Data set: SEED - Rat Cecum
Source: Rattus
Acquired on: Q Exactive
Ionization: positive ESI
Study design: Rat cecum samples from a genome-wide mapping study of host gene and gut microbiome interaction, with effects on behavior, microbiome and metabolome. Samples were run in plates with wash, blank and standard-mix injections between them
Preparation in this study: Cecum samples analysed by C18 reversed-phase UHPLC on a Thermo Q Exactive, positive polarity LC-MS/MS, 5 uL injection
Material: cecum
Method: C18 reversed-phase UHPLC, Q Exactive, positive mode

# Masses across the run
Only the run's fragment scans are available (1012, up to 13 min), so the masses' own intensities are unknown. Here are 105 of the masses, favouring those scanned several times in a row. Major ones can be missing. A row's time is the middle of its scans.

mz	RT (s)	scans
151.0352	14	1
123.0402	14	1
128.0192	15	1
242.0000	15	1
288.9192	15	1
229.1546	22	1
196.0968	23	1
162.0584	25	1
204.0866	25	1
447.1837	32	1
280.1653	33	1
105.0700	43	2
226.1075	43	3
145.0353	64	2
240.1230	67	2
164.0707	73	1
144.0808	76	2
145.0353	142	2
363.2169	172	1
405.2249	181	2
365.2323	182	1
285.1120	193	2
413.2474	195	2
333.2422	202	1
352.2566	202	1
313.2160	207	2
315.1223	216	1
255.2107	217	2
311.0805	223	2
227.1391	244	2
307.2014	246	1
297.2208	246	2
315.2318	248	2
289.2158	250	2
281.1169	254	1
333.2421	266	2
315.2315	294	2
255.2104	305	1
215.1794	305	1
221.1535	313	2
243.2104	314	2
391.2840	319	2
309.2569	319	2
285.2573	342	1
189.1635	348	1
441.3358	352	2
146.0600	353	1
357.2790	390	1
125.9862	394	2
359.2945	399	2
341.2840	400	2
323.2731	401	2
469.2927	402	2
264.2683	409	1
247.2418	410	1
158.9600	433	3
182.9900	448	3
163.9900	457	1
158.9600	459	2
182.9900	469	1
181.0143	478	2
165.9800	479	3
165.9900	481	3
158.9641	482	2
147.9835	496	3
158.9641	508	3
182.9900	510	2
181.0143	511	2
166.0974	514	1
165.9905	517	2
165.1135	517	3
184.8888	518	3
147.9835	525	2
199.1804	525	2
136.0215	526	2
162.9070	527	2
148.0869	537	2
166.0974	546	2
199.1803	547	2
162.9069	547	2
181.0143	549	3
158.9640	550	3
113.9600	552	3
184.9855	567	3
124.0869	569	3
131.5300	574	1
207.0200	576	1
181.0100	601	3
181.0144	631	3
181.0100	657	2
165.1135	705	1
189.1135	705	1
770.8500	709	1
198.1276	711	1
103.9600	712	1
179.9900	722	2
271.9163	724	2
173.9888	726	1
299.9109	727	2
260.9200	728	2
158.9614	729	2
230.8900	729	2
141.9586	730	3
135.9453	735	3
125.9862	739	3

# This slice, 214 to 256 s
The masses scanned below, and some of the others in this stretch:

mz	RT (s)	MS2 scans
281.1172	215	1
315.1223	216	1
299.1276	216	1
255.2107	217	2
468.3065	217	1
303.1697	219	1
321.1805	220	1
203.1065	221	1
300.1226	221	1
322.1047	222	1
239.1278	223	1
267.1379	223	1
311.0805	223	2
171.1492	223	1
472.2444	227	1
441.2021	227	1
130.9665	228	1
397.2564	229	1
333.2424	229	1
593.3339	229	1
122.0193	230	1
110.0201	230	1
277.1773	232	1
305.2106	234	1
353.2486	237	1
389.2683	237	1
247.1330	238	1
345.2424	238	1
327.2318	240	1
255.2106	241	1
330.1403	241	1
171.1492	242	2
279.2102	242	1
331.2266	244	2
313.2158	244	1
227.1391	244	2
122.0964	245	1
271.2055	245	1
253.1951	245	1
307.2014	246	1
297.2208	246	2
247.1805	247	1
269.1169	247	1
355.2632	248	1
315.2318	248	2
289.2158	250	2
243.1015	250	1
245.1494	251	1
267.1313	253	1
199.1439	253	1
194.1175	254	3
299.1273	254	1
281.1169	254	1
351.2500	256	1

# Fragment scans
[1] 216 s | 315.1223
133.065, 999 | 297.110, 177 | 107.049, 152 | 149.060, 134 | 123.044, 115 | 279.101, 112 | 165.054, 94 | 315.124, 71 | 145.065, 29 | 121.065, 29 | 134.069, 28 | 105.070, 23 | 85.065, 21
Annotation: Ion C18H19O5+, likely [M+H]+ of C18H18O5; structure open.
Peak formulas, by exact mass: m/z 107.049 C7H7O+ | m/z 123.044 C7H7O2+ | m/z 133.065 C9H9O+ | m/z 149.060 C9H9O2+ | m/z 165.054 C9H9O3+ | m/z 279.101 C18H15O3+ | m/z 315.124 C18H19O5+ (precursor)
Chance of each structure for C18H18O5 [M+H]+: 5-Hydroxyenterolactone, O=C1OCC(Cc2cccc(O)c2)C1Cc1cc(O)cc(O)c1 (26%) | 4'-Hydroxyenterolactone, O=C1OCC(Cc2ccc(O)c(O)c2)C1Cc1cccc(O)c1 (10%) | 4-Hydroxyenterolactone, O=C1OCC(Cc2cccc(O)c2)C1Cc1ccc(O)c(O)c1 (8%) | 6'-Hydroxyenterolactone, O=C1OCC(Cc2cc(O)ccc2O)C1Cc1cccc(O)c1 (4%) | 6-Hydroxyenterolactone, O=C1OCC(Cc2cccc(O)c2)C1Cc1cc(O)ccc1O (4%) | something else (48%)

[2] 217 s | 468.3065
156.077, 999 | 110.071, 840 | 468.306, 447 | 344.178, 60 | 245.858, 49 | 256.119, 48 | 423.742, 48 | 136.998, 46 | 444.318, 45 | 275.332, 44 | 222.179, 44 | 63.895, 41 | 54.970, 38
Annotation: Tentative composition C24H42N3O6+.
Peak formulas, by exact mass: m/z 110.071 C5H8N3+ | m/z 156.077 C6H10N3O2+ | m/z 468.306 C24H42N3O6+ (precursor)

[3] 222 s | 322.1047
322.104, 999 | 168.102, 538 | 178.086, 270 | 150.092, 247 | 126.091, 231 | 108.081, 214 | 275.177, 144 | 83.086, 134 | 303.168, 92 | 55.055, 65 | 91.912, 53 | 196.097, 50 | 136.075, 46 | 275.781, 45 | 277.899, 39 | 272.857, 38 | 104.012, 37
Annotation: Ion C17H17NNaO4+, likely [M+Na]+ of C17H17NO4; structure open. Another ion of the same compound would help confirm this.
Peak formulas, by exact mass: m/z 55.055 C4H7+ | m/z 83.086 C6H11+ | m/z 108.081 C7H10N+ | m/z 126.091 C7H12NO+ | m/z 136.075 C8H10NO+ | m/z 150.092 C9H12NO+ | m/z 168.102 C9H14NO2+ | m/z 178.086 C10H12NO2+ | m/z 196.097 C10H14NO3+ | m/z 322.104 C17H17NNaO4+ (precursor)

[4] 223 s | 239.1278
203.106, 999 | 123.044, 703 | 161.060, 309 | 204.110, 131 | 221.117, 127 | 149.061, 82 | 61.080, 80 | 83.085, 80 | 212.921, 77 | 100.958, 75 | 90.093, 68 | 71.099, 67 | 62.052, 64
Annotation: Composition C13H19O4+; not identified further. Another ion of the same compound would help confirm this.
Peak formulas, by exact mass: m/z 83.085 C6H11+ | m/z 123.044 C7H7O2+ | m/z 149.061 C9H9O2+ | m/z 161.060 C10H9O2+ | m/z 221.117 C13H17O3+

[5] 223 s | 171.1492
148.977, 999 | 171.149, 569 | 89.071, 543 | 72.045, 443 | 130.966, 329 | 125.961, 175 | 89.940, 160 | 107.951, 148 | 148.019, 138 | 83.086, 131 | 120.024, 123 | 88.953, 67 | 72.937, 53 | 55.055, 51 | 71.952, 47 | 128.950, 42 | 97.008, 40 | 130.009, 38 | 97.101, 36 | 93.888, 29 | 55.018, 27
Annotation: Tentative composition C9H19N2O+. Some main peaks are unassigned, so the spectrum may be mixed.

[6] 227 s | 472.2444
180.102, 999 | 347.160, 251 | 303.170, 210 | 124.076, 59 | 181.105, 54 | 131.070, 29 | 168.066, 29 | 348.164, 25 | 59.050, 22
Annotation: Small ions: 124.076 C7H10NO+. Ranked ion formulas (unconfirmed): C25H34N3O6+ 0.23.

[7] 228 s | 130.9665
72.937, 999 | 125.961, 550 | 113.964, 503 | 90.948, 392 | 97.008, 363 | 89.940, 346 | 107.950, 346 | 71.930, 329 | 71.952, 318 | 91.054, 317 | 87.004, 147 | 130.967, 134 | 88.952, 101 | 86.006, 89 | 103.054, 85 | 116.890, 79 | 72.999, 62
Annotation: Likely inorganic or metal-containing ion.

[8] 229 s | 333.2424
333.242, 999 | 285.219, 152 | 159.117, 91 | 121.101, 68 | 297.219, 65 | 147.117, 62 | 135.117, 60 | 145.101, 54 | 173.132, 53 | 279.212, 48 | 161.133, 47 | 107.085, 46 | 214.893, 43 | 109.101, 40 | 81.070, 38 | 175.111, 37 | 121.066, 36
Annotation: Composition C21H33O3+; not identified further.
Peak formulas, by exact mass: m/z 81.070 C6H9+ | m/z 107.085 C8H11+ | m/z 109.101 C8H13+ | m/z 121.101 C9H13+ | m/z 135.117 C10H15+ | m/z 145.101 C11H13+ | m/z 147.117 C11H15+ | m/z 159.117 C12H15+ | m/z 161.133 C12H17+ | m/z 173.132 C13H17+ | m/z 175.111 C12H15O+ | m/z 333.242 C21H33O3+ (precursor)
Chance of each structure for C21H32O3 [M+H]+: Alfaxalone, CC(=O)C1CCC2C3CCC4CC(O)CCC4(C)C3C(=O)CC12C (33%) | etienic acid methyl ester, COC(=O)C1CCC2C3CC=C4CC(O)CCC4(C)C3CCC12C (7%) | C=CC1(C)CC2CCC3C(C)(C(=O)OC)CCCC3(C)C2CC1=O (6%) | something else (54%)

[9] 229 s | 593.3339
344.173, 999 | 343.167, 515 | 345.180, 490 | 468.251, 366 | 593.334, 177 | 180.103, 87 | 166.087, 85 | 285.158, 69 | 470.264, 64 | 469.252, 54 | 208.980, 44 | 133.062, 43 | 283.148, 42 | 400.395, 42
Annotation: Ion C33H45N4O6+, likely [M+H]+ of C33H44N4O6; structure open. Likely class: Tetrapyrroles and derivatives.
Peak formulas, by exact mass: m/z 166.087 C9H12NO2+ | m/z 180.103 C10H14NO2+ | m/z 283.148 C22H19+ | m/z 343.167 C22H21N3O+• | m/z 344.173 C19H24N2O4+• | m/z 345.180 C19H25N2O4+ | m/z 470.264 C26H36N3O5+ | m/z 593.334 C33H45N4O6+ (precursor)
Chance of each structure for C33H44N4O6 [M+H]+: CCC1=C(C)C(Cc2[nH]c(C=C3N=C(CC4NC(=O)C(C)C4CC)C(C)=C3CCC(=O)O)c(CCC(=O)O)c2C)NC1=O (in silico) (16%) | something else (84%)

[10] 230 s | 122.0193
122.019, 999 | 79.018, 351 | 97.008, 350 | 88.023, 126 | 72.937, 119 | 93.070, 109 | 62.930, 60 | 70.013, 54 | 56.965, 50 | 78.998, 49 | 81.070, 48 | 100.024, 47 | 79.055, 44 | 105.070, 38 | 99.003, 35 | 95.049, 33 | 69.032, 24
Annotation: Unknown.

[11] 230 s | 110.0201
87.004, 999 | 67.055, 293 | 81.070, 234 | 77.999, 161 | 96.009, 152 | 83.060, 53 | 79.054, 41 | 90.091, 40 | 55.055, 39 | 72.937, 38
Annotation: Likely inorganic or metal-containing ion. This scan alone may not settle the call.

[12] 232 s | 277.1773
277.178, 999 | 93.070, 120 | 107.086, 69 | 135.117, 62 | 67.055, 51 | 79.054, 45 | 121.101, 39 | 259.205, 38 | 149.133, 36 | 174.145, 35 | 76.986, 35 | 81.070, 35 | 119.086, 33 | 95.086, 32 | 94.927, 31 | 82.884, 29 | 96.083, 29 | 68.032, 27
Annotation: Tentative composition C15H26NaO3+.
Peak formulas, by exact mass: m/z 67.055 C5H7+ | m/z 79.054 C6H7+ | m/z 81.070 C6H9+ | m/z 93.070 C7H9+ | m/z 95.086 C7H11+ | m/z 107.086 C8H11+ | m/z 119.086 C9H11+ | m/z 121.101 C9H13+ | m/z 135.117 C10H15+ | m/z 149.133 C11H17+ | m/z 277.178 C15H26NaO3+ (precursor)

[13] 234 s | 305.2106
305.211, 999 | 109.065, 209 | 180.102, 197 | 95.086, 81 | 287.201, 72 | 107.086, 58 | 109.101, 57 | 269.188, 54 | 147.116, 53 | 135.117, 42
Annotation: Ion C19H29O3+, likely [M+H]+ of C19H28O3; structure open. This scan alone may not settle the call.
Peak formulas, by exact mass: m/z 95.086 C7H11+ | m/z 107.086 C8H11+ | m/z 109.065 C7H9O+ | m/z 109.101 C8H13+ | m/z 135.117 C10H15+ | m/z 147.116 C11H15+ | m/z 287.201 C19H27O2+ | m/z 305.211 C19H29O3+ (precursor)
Chance of each structure for C19H28O3 [M+H]+: 14 alpha-hydroxytestosterone, CC12CCC(=O)C=C1CCC1C2CCC2(C)C(O)CCC12O (26%) | 16beta,17beta-Dihydroxy-16-methylestr-4-en-3-one, CC1(O)CC2C3CCC4=CC(=O)CCC4C3CCC2(C)C1O (7%) | something else (67%)

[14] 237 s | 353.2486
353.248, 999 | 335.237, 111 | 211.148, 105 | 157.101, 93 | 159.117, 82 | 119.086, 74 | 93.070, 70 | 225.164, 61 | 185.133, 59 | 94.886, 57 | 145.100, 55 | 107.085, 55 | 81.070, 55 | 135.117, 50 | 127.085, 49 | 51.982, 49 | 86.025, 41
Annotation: Tentative composition C24H33O2+. This scan alone may not settle the call.
Peak formulas, by exact mass: m/z 81.070 C6H9+ | m/z 93.070 C7H9+ | m/z 107.085 C8H11+ | m/z 119.086 C9H11+ | m/z 135.117 C10H15+ | m/z 145.100 C11H13+ | m/z 157.101 C12H13+ | m/z 159.117 C12H15+ | m/z 185.133 C14H17+ | m/z 211.148 C16H19+ | m/z 225.164 C17H21+ | m/z 335.237 C24H31O+ | m/z 353.248 C24H33O2+ (precursor)

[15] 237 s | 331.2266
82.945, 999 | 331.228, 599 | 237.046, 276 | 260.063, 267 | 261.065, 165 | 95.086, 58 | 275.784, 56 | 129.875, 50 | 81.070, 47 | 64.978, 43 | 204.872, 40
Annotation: Composition C21H31O3+; not identified further. This scan alone may not settle the call. Some main peaks are unassigned, so the spectrum may be mixed.

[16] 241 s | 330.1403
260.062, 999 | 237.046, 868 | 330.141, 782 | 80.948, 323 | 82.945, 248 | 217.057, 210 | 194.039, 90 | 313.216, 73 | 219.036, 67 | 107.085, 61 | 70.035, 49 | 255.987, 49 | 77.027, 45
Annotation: Composition C12H20N5O6+; not identified further. Another ion of the same compound would help confirm this.

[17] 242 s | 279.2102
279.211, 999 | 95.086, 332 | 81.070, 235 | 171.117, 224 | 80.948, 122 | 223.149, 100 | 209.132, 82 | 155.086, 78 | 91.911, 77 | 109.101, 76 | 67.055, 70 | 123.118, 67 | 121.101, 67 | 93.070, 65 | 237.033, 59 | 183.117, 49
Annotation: Tentative composition C21H27+. This scan alone may not settle the call.
Peak formulas, by exact mass: m/z 67.055 C5H7+ | m/z 81.070 C6H9+ | m/z 93.070 C7H9+ | m/z 95.086 C7H11+ | m/z 109.101 C8H13+ | m/z 121.101 C9H13+ | m/z 123.118 C9H15+ | m/z 155.086 C12H11+ | m/z 171.117 C13H15+ | m/z 183.117 C14H15+ | m/z 209.132 C16H17+ | m/z 279.211 C21H27+ (precursor)

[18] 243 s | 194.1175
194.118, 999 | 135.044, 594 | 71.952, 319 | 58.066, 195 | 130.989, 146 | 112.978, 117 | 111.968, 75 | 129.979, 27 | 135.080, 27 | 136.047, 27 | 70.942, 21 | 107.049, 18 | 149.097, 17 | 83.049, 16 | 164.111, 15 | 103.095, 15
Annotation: Ion C11H16NO2+, likely [M]+ of C11H16NO2; structure open.
Peak formulas, by exact mass: m/z 58.066 C3H8N+ | m/z 135.044 C8H7O2+ | m/z 135.080 C9H11O+ | m/z 194.118 C11H16NO2+ (precursor)
Chance of each structure for C11H16NO2 [M]+: (4-carboxyphenyl)methyl-trimethylazanium, C[N+](C)(C)Cc1ccc(C(=O)O)cc1 (48%) | (3-carboxyphenyl)methyl-trimethylazanium, C[N+](C)(C)Cc1cccc(C(=O)O)c1 (3%) | something else (49%)

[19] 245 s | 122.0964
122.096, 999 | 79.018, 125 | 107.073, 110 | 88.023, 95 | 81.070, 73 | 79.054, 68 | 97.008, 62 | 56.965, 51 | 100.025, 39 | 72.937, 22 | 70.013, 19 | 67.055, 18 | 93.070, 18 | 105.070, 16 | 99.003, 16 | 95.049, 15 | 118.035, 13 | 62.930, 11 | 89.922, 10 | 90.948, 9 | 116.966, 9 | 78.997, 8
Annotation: Composition C8H12N+; not identified further.

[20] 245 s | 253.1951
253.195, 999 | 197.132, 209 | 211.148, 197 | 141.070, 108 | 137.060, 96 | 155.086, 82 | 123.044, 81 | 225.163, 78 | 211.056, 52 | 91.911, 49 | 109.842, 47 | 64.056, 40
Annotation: Tentative composition C19H25+.
Peak formulas, by exact mass: m/z 141.070 C11H9+ | m/z 155.086 C12H11+ | m/z 197.132 C15H17+ | m/z 211.148 C16H19+ | m/z 225.163 C17H21+ | m/z 253.195 C19H25+ (precursor)

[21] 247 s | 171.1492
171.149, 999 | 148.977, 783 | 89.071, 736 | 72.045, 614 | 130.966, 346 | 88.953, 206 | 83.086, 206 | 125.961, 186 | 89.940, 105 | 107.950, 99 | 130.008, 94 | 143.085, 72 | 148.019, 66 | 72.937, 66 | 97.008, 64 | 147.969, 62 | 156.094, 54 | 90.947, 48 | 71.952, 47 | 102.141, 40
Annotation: Tentative composition C9H19N2O+.

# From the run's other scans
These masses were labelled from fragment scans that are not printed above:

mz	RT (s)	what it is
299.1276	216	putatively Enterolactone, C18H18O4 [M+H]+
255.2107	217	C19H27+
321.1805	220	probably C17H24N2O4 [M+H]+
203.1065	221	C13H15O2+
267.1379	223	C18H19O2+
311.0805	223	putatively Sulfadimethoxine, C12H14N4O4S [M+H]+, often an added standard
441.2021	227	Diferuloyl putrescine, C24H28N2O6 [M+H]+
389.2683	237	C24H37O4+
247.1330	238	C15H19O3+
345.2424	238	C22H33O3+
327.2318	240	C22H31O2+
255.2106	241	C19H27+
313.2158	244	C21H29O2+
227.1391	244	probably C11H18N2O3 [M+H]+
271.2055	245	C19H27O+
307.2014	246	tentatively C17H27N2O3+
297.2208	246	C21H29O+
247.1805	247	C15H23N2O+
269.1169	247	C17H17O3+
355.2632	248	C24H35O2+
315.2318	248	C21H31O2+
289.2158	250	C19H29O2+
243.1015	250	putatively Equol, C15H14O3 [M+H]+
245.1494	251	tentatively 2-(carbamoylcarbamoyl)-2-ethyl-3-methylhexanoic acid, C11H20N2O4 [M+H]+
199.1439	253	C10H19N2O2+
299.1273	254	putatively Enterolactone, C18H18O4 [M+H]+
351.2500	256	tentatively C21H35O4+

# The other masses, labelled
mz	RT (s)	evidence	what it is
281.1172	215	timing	probably [M+H-H2O]+ of the molecule that gives 299.1276 (putatively Enterolactone)
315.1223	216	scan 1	probably C18H18O5 [M+H]+
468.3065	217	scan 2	tentatively C24H42N3O6+
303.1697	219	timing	probably [M+H-H2O]+ of the molecule that gives 321.1805 (C17H24N2O4)
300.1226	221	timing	probably [M+H]+ of the molecule that gives 322.1047 (C17H17NO4)
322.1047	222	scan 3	probably C17H17NO4 [M+Na]+
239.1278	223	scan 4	probably C13H19O4+
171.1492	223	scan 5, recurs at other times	tentatively C9H19N2O+ (the spectrum may be mixed) (perhaps background, or a peak's tail)
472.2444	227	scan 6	unlabelled
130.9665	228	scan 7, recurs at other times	probably an inorganic or metal-containing ion (perhaps background, or a peak's tail)
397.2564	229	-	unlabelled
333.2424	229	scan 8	C21H33O3+
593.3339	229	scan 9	probably C33H44N4O6 [M+H]+
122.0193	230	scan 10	unlabelled
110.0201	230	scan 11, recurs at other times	probably an inorganic or metal-containing ion (perhaps background, or a peak's tail)
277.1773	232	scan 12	tentatively C15H26NaO3+
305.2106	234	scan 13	probably C19H28O3 [M+H]+
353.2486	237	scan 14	tentatively C24H33O2+
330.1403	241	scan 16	probably C12H20N5O6+
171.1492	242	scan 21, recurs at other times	tentatively C9H19N2O+ (perhaps background, or a peak's tail)
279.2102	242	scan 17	tentatively C21H27+
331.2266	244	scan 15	probably C21H31O3+ (the spectrum may be mixed)
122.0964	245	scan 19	probably C8H12N+
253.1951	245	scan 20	tentatively C19H25+
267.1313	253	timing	probably [M+Na]+ of the molecule that gives 245.1494 (C11H20N2O4)
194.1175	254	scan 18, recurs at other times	probably C11H16NO2 [M]+ (perhaps background, or a peak's tail)
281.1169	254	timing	probably [M+H-H2O]+ of the molecule that gives 299.1273 (putatively Enterolactone)

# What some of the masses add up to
- At 216 s, 2 masses probably come from one molecule, putatively Enterolactone (C18H18O4): 299.1276 [M+H]+ and 281.1172 [M+H-H2O]+.
- At 220 s, 2 masses probably come from one molecule, C17H24N2O4: 321.1805 [M+H]+ and 303.1697 [M+H-H2O]+.
- At 222 s, 2 masses probably come from one molecule, C17H17NO4: 322.1047 [M+Na]+ and 300.1226 [M+H]+.
- At 251 s, 2 masses probably come from one molecule, tentatively 2-(carbamoylcarbamoyl)-2-ethyl-3-methylhexanoic acid (C11H20N2O4): 245.1494 [M+H]+ and 267.1313 [M+Na]+.
- At 254 s, 2 masses probably come from one molecule, putatively Enterolactone (C18H18O4): 299.1273 [M+H]+ and 281.1169 [M+H-H2O]+.